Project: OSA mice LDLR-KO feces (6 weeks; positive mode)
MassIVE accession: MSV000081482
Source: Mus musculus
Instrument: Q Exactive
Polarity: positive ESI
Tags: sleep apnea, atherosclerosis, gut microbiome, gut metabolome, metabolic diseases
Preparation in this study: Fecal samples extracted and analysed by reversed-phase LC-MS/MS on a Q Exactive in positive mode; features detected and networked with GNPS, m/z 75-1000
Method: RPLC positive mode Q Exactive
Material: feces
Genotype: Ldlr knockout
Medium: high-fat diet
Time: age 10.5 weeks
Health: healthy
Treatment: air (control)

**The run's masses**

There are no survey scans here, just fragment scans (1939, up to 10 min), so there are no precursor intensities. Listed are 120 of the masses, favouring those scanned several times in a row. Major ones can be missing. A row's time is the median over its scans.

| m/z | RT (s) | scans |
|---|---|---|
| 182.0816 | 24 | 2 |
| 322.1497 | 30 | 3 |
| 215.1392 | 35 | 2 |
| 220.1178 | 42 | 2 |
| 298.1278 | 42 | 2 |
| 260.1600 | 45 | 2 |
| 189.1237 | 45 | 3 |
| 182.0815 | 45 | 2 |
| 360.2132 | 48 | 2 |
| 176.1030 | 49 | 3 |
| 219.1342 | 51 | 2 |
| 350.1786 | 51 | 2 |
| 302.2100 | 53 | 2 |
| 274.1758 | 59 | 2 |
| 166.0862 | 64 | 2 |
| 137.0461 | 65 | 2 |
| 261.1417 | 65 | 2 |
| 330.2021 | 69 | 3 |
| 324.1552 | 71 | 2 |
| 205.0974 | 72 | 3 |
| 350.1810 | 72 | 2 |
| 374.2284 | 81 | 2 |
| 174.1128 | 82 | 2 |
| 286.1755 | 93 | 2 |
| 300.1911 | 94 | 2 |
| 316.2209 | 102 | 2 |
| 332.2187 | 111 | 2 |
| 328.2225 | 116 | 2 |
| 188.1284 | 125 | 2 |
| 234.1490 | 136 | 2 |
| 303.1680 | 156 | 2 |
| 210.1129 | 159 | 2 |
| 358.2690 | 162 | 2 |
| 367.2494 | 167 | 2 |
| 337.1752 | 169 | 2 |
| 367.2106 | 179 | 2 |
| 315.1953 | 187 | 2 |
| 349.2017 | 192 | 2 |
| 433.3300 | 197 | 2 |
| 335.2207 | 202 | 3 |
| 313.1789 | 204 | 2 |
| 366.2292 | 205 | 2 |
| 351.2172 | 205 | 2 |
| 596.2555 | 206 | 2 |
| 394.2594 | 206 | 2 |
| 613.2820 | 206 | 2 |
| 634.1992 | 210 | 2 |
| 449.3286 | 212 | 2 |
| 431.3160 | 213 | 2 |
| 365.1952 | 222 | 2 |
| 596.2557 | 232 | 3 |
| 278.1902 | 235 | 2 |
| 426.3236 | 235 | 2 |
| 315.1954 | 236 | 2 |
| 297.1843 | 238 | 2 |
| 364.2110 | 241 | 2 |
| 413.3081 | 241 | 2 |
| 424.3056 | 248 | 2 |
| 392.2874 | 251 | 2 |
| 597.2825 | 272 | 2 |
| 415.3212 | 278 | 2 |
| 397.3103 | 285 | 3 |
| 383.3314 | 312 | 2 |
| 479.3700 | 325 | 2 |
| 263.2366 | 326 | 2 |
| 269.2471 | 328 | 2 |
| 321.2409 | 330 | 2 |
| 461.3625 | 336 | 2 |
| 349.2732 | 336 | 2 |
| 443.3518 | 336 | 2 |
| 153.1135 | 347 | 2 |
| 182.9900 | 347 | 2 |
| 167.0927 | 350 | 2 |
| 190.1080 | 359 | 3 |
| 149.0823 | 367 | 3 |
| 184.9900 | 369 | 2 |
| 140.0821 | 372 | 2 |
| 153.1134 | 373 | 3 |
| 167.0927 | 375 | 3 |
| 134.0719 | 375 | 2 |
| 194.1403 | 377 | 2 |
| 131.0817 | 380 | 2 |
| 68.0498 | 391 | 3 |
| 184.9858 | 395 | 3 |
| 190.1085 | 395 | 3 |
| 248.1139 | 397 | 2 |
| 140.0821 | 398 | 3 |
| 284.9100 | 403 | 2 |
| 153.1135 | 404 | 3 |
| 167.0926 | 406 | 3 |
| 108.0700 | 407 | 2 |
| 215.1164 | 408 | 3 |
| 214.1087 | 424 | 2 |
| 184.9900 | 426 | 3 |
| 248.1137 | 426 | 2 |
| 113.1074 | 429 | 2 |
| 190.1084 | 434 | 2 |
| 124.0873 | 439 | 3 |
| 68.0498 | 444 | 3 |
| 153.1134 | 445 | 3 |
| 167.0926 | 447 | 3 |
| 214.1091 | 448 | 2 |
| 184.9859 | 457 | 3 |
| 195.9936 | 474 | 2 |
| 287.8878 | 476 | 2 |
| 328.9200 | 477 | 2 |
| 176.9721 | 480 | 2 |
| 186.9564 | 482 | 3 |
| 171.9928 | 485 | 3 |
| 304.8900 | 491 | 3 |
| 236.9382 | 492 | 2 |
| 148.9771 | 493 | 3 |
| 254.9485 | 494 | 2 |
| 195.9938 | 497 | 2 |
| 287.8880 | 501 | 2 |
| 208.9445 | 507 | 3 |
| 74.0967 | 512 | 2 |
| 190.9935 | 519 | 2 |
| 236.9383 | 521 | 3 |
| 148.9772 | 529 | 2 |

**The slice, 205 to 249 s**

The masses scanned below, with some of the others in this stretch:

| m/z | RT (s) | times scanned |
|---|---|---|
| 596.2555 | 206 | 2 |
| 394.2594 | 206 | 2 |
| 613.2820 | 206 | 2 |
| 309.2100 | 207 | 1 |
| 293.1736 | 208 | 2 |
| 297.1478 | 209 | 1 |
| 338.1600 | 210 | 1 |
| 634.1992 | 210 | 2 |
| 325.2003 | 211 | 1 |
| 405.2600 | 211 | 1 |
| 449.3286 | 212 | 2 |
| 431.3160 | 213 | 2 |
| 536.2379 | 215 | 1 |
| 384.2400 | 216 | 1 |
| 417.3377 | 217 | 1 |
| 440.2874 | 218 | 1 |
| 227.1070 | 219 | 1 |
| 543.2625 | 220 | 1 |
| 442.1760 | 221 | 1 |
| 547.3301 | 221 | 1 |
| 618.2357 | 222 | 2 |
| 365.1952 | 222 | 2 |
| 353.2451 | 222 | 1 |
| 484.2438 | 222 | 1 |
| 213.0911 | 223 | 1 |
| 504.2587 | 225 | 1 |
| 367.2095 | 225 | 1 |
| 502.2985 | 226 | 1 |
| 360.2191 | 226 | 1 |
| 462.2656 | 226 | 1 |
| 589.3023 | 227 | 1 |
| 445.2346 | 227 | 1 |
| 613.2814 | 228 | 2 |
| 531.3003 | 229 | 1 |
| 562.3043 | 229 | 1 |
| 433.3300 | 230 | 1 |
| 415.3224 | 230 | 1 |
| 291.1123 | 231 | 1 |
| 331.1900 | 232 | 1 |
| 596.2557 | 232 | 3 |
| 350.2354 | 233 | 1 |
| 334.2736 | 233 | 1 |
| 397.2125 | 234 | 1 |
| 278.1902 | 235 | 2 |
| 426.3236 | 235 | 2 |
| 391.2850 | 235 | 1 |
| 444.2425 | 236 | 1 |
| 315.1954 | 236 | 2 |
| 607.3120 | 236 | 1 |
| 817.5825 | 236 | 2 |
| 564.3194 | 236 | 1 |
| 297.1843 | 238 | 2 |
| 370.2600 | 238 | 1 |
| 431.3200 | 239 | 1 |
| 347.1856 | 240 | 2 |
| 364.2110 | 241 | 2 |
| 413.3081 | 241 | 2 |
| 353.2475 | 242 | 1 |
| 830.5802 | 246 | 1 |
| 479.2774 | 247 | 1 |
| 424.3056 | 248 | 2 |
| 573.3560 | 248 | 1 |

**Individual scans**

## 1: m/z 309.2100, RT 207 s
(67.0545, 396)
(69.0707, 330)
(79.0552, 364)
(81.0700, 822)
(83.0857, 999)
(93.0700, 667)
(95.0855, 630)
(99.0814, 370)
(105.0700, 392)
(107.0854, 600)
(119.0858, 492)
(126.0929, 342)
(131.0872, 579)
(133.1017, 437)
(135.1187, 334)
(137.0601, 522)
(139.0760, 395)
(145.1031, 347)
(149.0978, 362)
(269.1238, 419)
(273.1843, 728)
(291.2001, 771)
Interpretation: Precursor loses H2O to 291.2001. By mass alone: 133.1017 C10H13+, 119.0858 C9H11+, 107.0854 C8H11+, 105.0700 C8H9+, 99.0814 C6H11O+, 95.0855 C7H11+, 93.0700 C7H9+, 83.0857 C6H11+, 81.0700 C6H9+, 79.0552 C6H7+, 69.0707 C5H9+, 67.0545 C5H7+. No formula scored well. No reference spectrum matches.

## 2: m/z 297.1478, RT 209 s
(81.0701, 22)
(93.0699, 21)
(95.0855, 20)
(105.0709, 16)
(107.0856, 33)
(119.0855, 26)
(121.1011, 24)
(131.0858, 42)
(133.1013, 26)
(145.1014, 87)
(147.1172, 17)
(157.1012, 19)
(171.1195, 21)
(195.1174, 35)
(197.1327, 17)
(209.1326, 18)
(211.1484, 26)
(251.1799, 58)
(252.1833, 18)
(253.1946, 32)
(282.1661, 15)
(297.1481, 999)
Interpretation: Best ion formula, uncertain: C19H21O3+.
Peaks:
297.1481: C19H21O3+ (precursor)
211.1484: C16H19+ (C3H2O3 lost)
209.1326: C16H17+ (C3H4O3 lost)
197.1327: C15H17+
195.1174: C15H15+
157.1012: C12H13+
147.1172: C11H15+
145.1014: C11H13+
133.1013: C10H13+
131.0858: C10H11+
121.1011: C9H13+
119.0855: C9H11+
107.0856: C8H11+
105.0709: C8H9+
95.0855: C7H11+
93.0699: C7H9+
81.0701: C6H9+

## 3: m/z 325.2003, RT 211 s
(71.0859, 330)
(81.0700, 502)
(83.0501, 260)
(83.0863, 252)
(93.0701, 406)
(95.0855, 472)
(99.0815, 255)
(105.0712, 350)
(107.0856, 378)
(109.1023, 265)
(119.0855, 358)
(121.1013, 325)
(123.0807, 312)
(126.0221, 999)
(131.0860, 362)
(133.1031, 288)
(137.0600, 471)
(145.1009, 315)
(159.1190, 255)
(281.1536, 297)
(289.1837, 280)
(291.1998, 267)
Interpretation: Best ion formula, uncertain: C18H29O5+. This scan alone may not settle the call.
Peaks:
145.1009: C11H13+
137.0600: C8H9O2+
131.0860: C10H11+
123.0807: C8H11O+
121.1013: C9H13+
119.0855: C9H11+
109.1023: C8H13+
107.0856: C8H11+
105.0712: C8H9+
99.0815: C6H11O+
95.0855: C7H11+
93.0701: C7H9+
83.0863: C6H11+
83.0501: C5H7O+
81.0700: C6H9+
71.0859: C5H11+

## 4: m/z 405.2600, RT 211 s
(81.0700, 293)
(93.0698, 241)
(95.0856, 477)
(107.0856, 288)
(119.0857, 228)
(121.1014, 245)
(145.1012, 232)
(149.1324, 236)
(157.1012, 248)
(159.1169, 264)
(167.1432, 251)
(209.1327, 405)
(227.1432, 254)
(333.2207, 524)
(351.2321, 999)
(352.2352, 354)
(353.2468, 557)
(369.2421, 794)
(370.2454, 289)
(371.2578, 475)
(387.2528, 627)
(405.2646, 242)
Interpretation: By mass alone: 159.1169 C12H15+, 157.1012 C12H13+, 149.1324 C11H17+, 145.1012 C11H13+, 121.1014 C9H13+, 119.0857 C9H11+, 107.0856 C8H11+, 95.0856 C7H11+, 93.0698 C7H9+, 81.0700 C6H9+. Tentative formulas, best first: C22H38NaO5+ 0.40. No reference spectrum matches.

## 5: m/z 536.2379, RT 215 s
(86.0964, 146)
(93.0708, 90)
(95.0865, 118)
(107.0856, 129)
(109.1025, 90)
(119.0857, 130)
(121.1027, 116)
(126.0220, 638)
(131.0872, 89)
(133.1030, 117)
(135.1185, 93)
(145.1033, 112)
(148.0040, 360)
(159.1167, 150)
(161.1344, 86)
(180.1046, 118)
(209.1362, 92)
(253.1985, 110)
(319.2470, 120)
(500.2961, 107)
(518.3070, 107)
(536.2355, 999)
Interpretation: By mass alone: 159.1167 C12H15+, 119.0857 C9H11+, 107.0856 C8H11+, 95.0865 C7H11+, 93.0708 C7H9+, 86.0964 C5H12N+. No formula scored well. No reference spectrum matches.

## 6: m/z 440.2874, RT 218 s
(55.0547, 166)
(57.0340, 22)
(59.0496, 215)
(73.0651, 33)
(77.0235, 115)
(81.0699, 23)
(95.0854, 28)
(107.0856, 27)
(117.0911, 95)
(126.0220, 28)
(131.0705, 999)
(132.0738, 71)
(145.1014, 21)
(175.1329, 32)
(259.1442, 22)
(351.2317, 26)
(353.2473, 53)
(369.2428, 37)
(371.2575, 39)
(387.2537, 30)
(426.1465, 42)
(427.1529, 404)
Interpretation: Best ion formula, uncertain: C20H42NO9+.
Peaks:
131.0705: C6H11O3+
117.0911: C6H13O2+
77.0235: C2H5O3+
59.0496: C3H7O+
55.0547: C4H7+

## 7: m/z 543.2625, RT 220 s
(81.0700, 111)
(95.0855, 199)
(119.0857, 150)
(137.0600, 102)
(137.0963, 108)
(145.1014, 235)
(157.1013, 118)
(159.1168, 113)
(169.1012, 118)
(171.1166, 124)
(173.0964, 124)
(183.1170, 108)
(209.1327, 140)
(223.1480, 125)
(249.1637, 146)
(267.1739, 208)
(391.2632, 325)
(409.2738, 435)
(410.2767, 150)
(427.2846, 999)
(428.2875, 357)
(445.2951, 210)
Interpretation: The ion is C27H43O9S+.
Peaks:
445.2951: C27H41O5+ (H2O4S lost)
267.1739: C19H23O+
249.1637: C19H21+
223.1480: C17H19+
209.1327: C16H17+
183.1170: C14H15+
173.0964: C12H13O+
171.1166: C13H15+
169.1012: C13H13+
159.1168: C12H15+
157.1013: C12H13+
145.1014: C11H13+
137.0963: C9H13O+
137.0600: C8H9O2+
119.0857: C9H11+
95.0855: C7H11+
81.0700: C6H9+

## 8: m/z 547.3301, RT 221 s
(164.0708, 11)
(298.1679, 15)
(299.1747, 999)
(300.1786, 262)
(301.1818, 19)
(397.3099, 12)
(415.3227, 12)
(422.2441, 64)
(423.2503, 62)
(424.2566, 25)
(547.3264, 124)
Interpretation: C32H43N4O4+; most likely C32H42N4O4 as [M+H]+. No structure assigned. This scan alone may not settle the call.
Peaks:
547.3264: C32H43N4O4+ (precursor)
423.2503: C27H35O4+
422.2441: C25H32N3O3+
299.1747: C18H23N2O2+

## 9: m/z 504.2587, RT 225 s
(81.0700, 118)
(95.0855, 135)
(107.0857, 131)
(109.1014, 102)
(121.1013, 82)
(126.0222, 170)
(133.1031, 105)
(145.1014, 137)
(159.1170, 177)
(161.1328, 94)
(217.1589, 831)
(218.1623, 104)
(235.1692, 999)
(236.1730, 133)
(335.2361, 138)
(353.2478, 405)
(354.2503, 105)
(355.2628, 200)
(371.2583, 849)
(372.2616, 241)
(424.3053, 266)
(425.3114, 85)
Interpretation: Best ion formula, uncertain: C24H42NO8S+. Class: Steroids and steroid derivatives.
Peaks:
424.3053: C24H42NO5+ (SO3 lost)
235.1692: C15H23O2+
217.1589: C15H21O+
161.1328: C12H17+
159.1170: C12H15+
145.1014: C11H13+
121.1013: C9H13+
109.1014: C8H13+
107.0857: C8H11+
95.0855: C7H11+
81.0700: C6H9+

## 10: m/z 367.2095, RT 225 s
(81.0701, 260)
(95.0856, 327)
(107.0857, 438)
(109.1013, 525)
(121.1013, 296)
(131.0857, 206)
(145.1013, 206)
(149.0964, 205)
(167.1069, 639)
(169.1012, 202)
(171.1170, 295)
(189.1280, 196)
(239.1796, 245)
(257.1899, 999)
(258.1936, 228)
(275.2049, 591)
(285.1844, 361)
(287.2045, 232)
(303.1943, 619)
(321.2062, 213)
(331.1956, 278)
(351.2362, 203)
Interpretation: C20H31O6+; most likely C20H30O6 as [M+H]+. No structure assigned.
Peaks:
321.2062: C19H29O4+ (CH2O2 lost)
303.1943: C19H27O3+ (CH2O2 + H2O lost)
285.1844: C19H25O2+
257.1899: C18H25O+
239.1796: C18H23+
189.1280: C13H17O+
171.1170: C13H15+
169.1012: C13H13+
167.1069: C10H15O2+
149.0964: C10H13O+
145.1013: C11H13+
131.0857: C10H11+
121.1013: C9H13+
109.1013: C8H13+
107.0857: C8H11+
95.0856: C7H11+
81.0701: C6H9+

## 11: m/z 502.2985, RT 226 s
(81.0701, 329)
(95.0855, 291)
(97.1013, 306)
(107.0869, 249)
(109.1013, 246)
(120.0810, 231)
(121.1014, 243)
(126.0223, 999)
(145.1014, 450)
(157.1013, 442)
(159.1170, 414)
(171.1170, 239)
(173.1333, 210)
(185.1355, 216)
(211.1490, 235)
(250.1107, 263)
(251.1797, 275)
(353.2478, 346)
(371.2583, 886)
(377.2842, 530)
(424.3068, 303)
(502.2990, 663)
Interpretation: By mass alone: 173.1333 C13H17+, 171.1170 C13H15+, 159.1170 C12H15+, 157.1013 C12H13+, 145.1014 C11H13+, 121.1014 C9H13+, 120.0810 C8H10N+, 109.1013 C8H13+, 97.1013 C7H13+, 95.0855 C7H11+, 81.0701 C6H9+. Tentative formulas, best first: C29H44NO4S+ 0.45. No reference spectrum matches.

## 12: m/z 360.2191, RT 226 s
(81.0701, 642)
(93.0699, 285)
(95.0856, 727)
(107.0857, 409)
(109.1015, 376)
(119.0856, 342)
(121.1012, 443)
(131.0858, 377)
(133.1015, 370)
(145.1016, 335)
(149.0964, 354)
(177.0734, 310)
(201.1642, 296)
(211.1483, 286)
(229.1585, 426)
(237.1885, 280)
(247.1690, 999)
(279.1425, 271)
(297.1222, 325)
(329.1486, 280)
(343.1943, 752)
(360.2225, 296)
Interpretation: Best ion formula, uncertain: C18H34NO4S+.
Peaks:
360.2225: C18H34NO4S+ (precursor)
343.1943: C18H31O4S+ (NH3 lost)
279.1425: C16H23O2S+
247.1690: C16H23O2+
229.1585: C16H21O+
211.1483: C16H19+
201.1642: C15H21+
177.0734: C11H13S+
149.0964: C10H13O+
145.1016: C11H13+
133.1015: C10H13+
131.0858: C10H11+
121.1012: C9H13+
119.0856: C9H11+
109.1015: C8H13+
107.0857: C8H11+
95.0856: C7H11+
93.0699: C7H9+
81.0701: C6H9+

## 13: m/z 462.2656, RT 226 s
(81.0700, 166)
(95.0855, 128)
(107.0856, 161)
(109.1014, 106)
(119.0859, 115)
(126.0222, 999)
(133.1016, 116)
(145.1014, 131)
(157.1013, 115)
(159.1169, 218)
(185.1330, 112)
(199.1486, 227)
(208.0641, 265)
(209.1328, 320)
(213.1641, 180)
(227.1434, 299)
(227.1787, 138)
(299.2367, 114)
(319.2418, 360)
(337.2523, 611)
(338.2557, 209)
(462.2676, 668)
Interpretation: Best ion formula, uncertain: C26H40NO4S+.
Peaks:
462.2676: C26H40NO4S+ (precursor)
337.2523: C24H33O+
319.2418: C24H31+
299.2367: C21H31O+
227.1787: C17H23+
227.1434: C16H19O+
213.1641: C16H21+
209.1328: C16H17+
208.0641: C7H14NO4S+
199.1486: C15H19+
185.1330: C14H17+
159.1169: C12H15+
157.1013: C12H13+
145.1014: C11H13+
133.1016: C10H13+
126.0222: C2H8NO3S+
119.0859: C9H11+
109.1014: C8H13+
107.0856: C8H11+
95.0855: C7H11+
81.0700: C6H9+

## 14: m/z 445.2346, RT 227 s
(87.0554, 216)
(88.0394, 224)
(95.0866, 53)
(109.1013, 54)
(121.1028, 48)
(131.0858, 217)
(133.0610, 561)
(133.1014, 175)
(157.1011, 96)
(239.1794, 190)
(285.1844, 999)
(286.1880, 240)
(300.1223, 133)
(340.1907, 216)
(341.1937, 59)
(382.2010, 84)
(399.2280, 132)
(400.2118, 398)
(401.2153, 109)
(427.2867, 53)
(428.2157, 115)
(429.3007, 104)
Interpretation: C24H33N2O6+; most likely C24H32N2O6 as [M+H]+. No structure assigned.
Peaks:
400.2118: C23H30NO5+ (CH3NO lost)
399.2280: C23H31N2O4+ (CH2O2 lost)
382.2010: C23H28NO4+ (CH5NO2 lost)
340.1907: C21H26NO3+
300.1223: C17H18NO4+
285.1844: C19H25O2+
239.1794: C18H23+
157.1011: C12H13+
133.1014: C10H13+
133.0610: C4H9N2O3+
131.0858: C10H11+
109.1013: C8H13+
95.0866: C7H11+
88.0394: C3H6NO2+
87.0554: C3H7N2O+

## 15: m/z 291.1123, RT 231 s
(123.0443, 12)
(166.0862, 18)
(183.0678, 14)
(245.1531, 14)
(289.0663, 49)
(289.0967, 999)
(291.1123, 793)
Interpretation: Tentative formulas, best first: C18H15N2O2+ 0.76. Top candidate: [M+H]+ of C18H14N2O2. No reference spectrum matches.

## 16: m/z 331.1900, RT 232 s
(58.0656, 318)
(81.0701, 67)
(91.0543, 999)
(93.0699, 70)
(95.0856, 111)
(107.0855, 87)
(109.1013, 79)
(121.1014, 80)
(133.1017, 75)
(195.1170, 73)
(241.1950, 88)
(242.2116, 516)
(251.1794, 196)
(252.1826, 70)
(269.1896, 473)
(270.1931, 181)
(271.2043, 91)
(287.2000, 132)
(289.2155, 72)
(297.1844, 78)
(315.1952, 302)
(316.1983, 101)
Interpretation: C20H27O4+; most likely C20H26O4 as [M+H]+. No structure assigned.
Peaks:
287.2000: C19H27O2+ (CO2 lost)
269.1896: C19H25O+ (CH2O3 lost)
251.1794: C19H23+ (CH4O4 lost)
241.1950: C18H25+ (C2H2O4 lost)
195.1170: C15H15+
133.1017: C10H13+
121.1014: C9H13+
109.1013: C8H13+
107.0855: C8H11+
95.0856: C7H11+
93.0699: C7H9+
91.0543: C7H7+
81.0701: C6H9+

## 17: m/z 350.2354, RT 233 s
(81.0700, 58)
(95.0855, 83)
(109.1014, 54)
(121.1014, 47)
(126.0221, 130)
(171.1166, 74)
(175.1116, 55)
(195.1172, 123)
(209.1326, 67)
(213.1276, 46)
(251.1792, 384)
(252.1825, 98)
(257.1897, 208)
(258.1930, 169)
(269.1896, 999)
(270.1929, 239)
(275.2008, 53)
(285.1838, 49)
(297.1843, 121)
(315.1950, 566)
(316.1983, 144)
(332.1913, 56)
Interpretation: Tentatively CC(C)(O)c1ccc2c(c1)C(O)CC1C(C)(C(=O)O)CCCC21C or a related isomer (C20H28O4, [M+NH4]+).
Chance of each structure for C20H28O4 [M+NH4]+:
CC(C)(O)c1ccc2c(c1)C(O)CC1C(C)(C(=O)O)CCCC21C 0.27
CC(CO)c1ccc2c(c1)C(O)CC1C(C)(C(=O)O)CCCC21C 0.12
1beta,7beta-Dihydroxydehydroabietic acid, CC(C)c1ccc2c(c1)C(O)CC1C(C)(C(=O)O)CCC(O)C21C 0.05
CC(C)(O)c1ccc2c(c1)CCC1C(C)(C(=O)O)CCC(O)C21C 0.03
CC(O)(CO)c1ccc2c(c1)CCC1C(C)(C(=O)O)CCCC21C 0.03
not listed 0.50
Peaks:
315.1950: C20H27O3+ (H2O + NH3 lost)
297.1843: C20H25O2+ (2 H2O + NH3 lost)
285.1838: C19H25O2+
275.2008: C18H27O2+ (C2H5NO2 lost)
269.1896: C19H25O+
257.1897: C18H25O+ (C2H7NO3 lost)
251.1792: C19H23+
175.1116: C12H15O+
171.1166: C13H15+
121.1014: C9H13+
109.1014: C8H13+
95.0855: C7H11+
81.0700: C6H9+

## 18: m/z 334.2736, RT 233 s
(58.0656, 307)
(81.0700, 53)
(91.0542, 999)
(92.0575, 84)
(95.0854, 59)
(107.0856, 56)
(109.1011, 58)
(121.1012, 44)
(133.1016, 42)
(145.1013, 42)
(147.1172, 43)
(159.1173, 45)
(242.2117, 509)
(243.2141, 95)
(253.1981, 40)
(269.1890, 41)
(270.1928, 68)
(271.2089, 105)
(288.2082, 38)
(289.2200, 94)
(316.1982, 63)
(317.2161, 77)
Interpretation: By mass alone: 109.1011 C8H13+, 107.0856 C8H11+, 95.0854 C7H11+, 91.0542 C7H7+, 81.0700 C6H9+, 58.0656 C3H8N+. Tentative formulas, best first: C21H36NO2+ 0.33. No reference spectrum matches.

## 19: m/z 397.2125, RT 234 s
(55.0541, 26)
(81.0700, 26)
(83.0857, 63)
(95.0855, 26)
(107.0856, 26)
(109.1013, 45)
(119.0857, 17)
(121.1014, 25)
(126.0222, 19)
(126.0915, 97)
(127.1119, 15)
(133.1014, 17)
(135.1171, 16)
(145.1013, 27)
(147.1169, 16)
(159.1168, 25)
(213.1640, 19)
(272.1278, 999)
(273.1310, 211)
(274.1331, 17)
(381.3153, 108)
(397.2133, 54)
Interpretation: By mass alone: 83.0857 C6H11+. Tentative formulas, best first: C23H29N2O4+ 0.33. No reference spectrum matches.

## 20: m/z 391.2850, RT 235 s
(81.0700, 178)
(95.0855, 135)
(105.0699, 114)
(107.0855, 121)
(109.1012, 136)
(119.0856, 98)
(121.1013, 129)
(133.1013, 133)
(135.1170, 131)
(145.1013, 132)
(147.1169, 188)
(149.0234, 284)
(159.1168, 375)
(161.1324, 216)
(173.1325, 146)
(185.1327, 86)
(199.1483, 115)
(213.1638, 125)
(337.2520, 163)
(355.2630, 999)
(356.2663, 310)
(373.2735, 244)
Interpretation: Likely cholic acid, CC(CCC(=O)O)C1CCC2C3C(O)CC4CC(O)CCC4(C)C3CC(O)C12C or a close isomer (C24H40O5, [M+H-H2O]+). Class: Steroids and steroid derivatives.
Chance of each structure:
cholic acid, CC(CCC(=O)O)C1CCC2C3C(O)CC4CC(O)CCC4(C)C3CC(O)C12C as [M+H-H2O]+ 0.35
CC(CCC(=O)O)C1CCC2C3CCC4CC(O)CCC4(C)C34OC4CC12C as [M+H]+ 0.04
3beta-Hydroxy-11-oxo-5beta-cholan-24-oic Acid, CC(CCC(=O)O)C1CCC2C3CCC4CC(O)CCC4(C)C3C(=O)CC12C as [M+H]+ 0.04
CC(CCC(=O)O)C1CCC2C3C(O)CC4CC(O)CCC4(C)C3C(O)CC12C as [M+H-H2O]+ 0.04
3alpha,12alpha,15alpha-Trihydroxy-5beta-cholan-24-oic Acid, CC(CCC(=O)O)C1CC(O)C2C3CCC4CC(O)CCC4(C)C3CC(O)C12C as [M+H-H2O]+ 0.04
not listed 0.49
Peaks:
373.2735: C24H37O3+ (H2O lost)
355.2630: C24H35O2+ (2 H2O lost)
337.2520: C24H33O+ (3 H2O lost)
213.1638: C16H21+
199.1483: C15H19+
185.1327: C14H17+
173.1325: C13H17+
161.1324: C12H17+
159.1168: C12H15+
149.0234: C8H5O3+
147.1169: C11H15+
145.1013: C11H13+
135.1170: C10H15+
133.1013: C10H13+
121.1013: C9H13+
119.0856: C9H11+
109.1012: C8H13+
107.0855: C8H11+
105.0699: C8H9+
95.0855: C7H11+
81.0700: C6H9+

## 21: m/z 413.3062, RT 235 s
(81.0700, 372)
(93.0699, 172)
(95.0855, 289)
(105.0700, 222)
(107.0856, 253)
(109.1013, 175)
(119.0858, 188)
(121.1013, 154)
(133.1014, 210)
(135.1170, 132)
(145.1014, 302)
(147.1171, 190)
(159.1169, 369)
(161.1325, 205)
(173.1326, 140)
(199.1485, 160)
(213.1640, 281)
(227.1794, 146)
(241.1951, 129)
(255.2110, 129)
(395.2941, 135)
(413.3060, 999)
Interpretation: The ion is C27H41O3+. Class: Steroids and steroid derivatives. This scan alone may not settle the call.
Peaks:
413.3060: C27H41O3+ (precursor)
395.2941: C27H39O2+ (H2O lost)
255.2110: C19H27+
241.1951: C18H25+
227.1794: C17H23+
213.1640: C16H21+
199.1485: C15H19+
173.1326: C13H17+
161.1325: C12H17+
159.1169: C12H15+
147.1171: C11H15+
145.1014: C11H13+
135.1170: C10H15+
133.1014: C10H13+
121.1013: C9H13+
119.0858: C9H11+
109.1013: C8H13+
107.0856: C8H11+
105.0700: C8H9+
95.0855: C7H11+
93.0699: C7H9+
81.0700: C6H9+

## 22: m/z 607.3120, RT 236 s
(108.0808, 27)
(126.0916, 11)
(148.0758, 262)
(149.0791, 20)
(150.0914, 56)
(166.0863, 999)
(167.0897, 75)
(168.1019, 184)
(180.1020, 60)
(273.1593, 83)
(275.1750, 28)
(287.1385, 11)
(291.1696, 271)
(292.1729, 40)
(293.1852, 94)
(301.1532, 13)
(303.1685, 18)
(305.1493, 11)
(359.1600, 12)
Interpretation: Best ion formula, uncertain: C33H43N4O7+. Class: Tetrapyrroles and derivatives.
Peaks:
293.1852: C16H25N2O3+
291.1696: C16H23N2O3+
273.1593: C16H21N2O2+
180.1020: C10H14NO2+
168.1019: C9H14NO2+
166.0863: C9H12NO2+
150.0914: C9H12NO+
148.0758: C9H10NO+

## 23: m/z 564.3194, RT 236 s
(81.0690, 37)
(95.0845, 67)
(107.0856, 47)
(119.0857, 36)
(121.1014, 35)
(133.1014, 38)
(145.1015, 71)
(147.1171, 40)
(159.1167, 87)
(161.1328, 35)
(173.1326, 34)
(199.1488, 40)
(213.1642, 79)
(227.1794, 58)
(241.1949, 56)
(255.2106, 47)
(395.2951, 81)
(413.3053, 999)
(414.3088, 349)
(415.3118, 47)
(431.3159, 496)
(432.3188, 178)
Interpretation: C27H50NO9S+; most likely C27H46O9S as [M+NH4]+. No structure assigned.

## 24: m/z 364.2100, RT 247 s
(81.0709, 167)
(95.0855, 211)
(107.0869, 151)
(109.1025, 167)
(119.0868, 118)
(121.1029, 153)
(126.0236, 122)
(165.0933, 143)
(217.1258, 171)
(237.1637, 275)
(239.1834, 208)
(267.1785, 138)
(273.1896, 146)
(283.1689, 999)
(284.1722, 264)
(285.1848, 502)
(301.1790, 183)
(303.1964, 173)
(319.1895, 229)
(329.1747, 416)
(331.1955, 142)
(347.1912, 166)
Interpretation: C20H30NO5+; most likely C20H26O5 as [M+NH4]+. No structure assigned. This scan alone may not settle the call.
Chance of each structure for C20H26O5 [M+NH4]+:
CC(C(=O)O)c1ccc2c(c1)C(O)CC1C(C)(C(=O)O)CCCC21C (in silico) 0.07
CC(CO)c1ccc2c(c1)C(=O)CC1C(C)(C(=O)O)CCC(O)C21C 0.04
not listed 0.89
Peaks:
329.1747: C20H25O4+ (H2O + NH3 lost)
319.1895: C19H27O4+ (CH3NO lost)
303.1964: C19H27O3+ (CH3NO2 lost)
301.1790: C19H25O3+ (CH5NO2 lost)
285.1848: C19H25O2+ (CH5NO3 lost)
283.1689: C19H23O2+
237.1637: C18H21+
119.0868: C9H11+
95.0855: C7H11+
81.0709: C6H9+

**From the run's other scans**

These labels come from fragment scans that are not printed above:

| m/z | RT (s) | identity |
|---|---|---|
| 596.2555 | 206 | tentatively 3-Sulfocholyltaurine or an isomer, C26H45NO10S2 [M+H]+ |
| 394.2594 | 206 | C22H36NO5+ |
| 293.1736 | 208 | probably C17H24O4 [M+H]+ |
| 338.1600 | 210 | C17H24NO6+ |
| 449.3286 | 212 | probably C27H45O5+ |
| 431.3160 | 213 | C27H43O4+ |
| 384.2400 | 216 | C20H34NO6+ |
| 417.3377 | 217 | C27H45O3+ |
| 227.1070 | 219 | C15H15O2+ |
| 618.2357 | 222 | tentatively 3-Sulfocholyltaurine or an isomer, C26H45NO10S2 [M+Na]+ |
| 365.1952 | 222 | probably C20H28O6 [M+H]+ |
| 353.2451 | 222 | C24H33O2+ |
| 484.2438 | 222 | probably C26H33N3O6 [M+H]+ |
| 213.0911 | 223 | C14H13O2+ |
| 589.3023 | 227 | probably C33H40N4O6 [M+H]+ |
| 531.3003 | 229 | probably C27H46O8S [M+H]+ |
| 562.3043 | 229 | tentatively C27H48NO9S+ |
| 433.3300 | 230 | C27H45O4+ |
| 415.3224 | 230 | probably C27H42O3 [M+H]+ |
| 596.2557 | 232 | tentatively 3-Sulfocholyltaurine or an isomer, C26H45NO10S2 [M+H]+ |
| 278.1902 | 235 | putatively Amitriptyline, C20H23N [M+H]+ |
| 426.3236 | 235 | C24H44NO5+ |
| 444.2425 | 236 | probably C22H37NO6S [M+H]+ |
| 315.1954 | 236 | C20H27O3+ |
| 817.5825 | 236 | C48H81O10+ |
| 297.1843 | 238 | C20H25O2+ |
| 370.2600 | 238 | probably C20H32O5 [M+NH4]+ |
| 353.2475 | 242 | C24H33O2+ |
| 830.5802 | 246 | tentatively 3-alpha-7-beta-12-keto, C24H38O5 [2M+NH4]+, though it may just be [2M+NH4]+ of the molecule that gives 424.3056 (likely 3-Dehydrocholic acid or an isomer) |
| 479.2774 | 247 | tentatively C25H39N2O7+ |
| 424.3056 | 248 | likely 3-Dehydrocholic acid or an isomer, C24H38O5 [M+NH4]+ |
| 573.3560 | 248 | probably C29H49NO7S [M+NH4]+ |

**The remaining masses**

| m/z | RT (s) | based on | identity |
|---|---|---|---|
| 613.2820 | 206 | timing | probably [M+NH4]+ of the molecule that gives 596.2555 (tentatively 3-Sulfocholyltaurine or an isomer) |
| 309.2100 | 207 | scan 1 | unassigned |
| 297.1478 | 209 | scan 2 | tentatively C19H21O3+ |
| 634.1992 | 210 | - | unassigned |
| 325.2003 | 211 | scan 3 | tentatively C18H29O5+ |
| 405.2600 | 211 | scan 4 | unassigned |
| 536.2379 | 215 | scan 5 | unassigned |
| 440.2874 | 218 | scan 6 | tentatively C20H42NO9+ |
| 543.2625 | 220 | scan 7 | C27H43O9S+ |
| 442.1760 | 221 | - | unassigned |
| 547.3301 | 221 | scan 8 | probably C32H42N4O4 [M+H]+ |
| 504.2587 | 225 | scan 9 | tentatively C24H42NO8S+ |
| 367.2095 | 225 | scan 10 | probably C20H30O6 [M+H]+ |
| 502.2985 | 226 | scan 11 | unassigned |
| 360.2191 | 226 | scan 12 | tentatively C18H34NO4S+ |
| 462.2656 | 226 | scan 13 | tentatively C26H40NO4S+ |
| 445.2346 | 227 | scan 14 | probably C24H32N2O6 [M+H]+ |
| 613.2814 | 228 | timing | probably [M+NH4]+ of the molecule that gives 596.2557 (tentatively 3-Sulfocholyltaurine or an isomer) |
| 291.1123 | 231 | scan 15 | unassigned |
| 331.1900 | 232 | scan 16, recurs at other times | probably C20H26O4 [M+H]+ (perhaps background, or a peak's tail) |
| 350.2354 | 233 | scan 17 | tentatively CC(C)(O)c1ccc2c(c1)C(O)CC1C(C)(C(=O)O)CCCC21C or an isomer, C20H28O4 [M+NH4]+ |
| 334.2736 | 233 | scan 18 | unassigned |
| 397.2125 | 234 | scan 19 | unassigned |
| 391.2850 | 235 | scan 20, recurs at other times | likely cholic acid or an isomer, C24H40O5 [M+H-H2O]+ (perhaps background, or a peak's tail) |
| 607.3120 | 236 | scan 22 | tentatively C33H43N4O7+ |
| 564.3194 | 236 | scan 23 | probably C27H46O9S [M+NH4]+ |
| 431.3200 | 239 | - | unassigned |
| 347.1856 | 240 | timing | probably [M+H]+ of the molecule that gives 364.2110 (C20H26O5) |
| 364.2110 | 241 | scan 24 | probably C20H26O5 [M+NH4]+ |
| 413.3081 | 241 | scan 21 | probably C27H41O3+ |

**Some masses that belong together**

- At 206 s, 2 masses probably come from one molecule, tentatively 3-Sulfocholyltaurine or an isomer (C26H45NO10S2): 596.2555 [M+H]+ and 613.2820 [M+NH4]+.
- At 232 s, 2 masses probably come from one molecule, tentatively 3-Sulfocholyltaurine or an isomer (C26H45NO10S2): 596.2557 [M+H]+ and 613.2814 [M+NH4]+.
- At 241 s, 2 masses probably come from one molecule, C20H26O5: 364.2110 [M+NH4]+ and 347.1856 [M+H]+.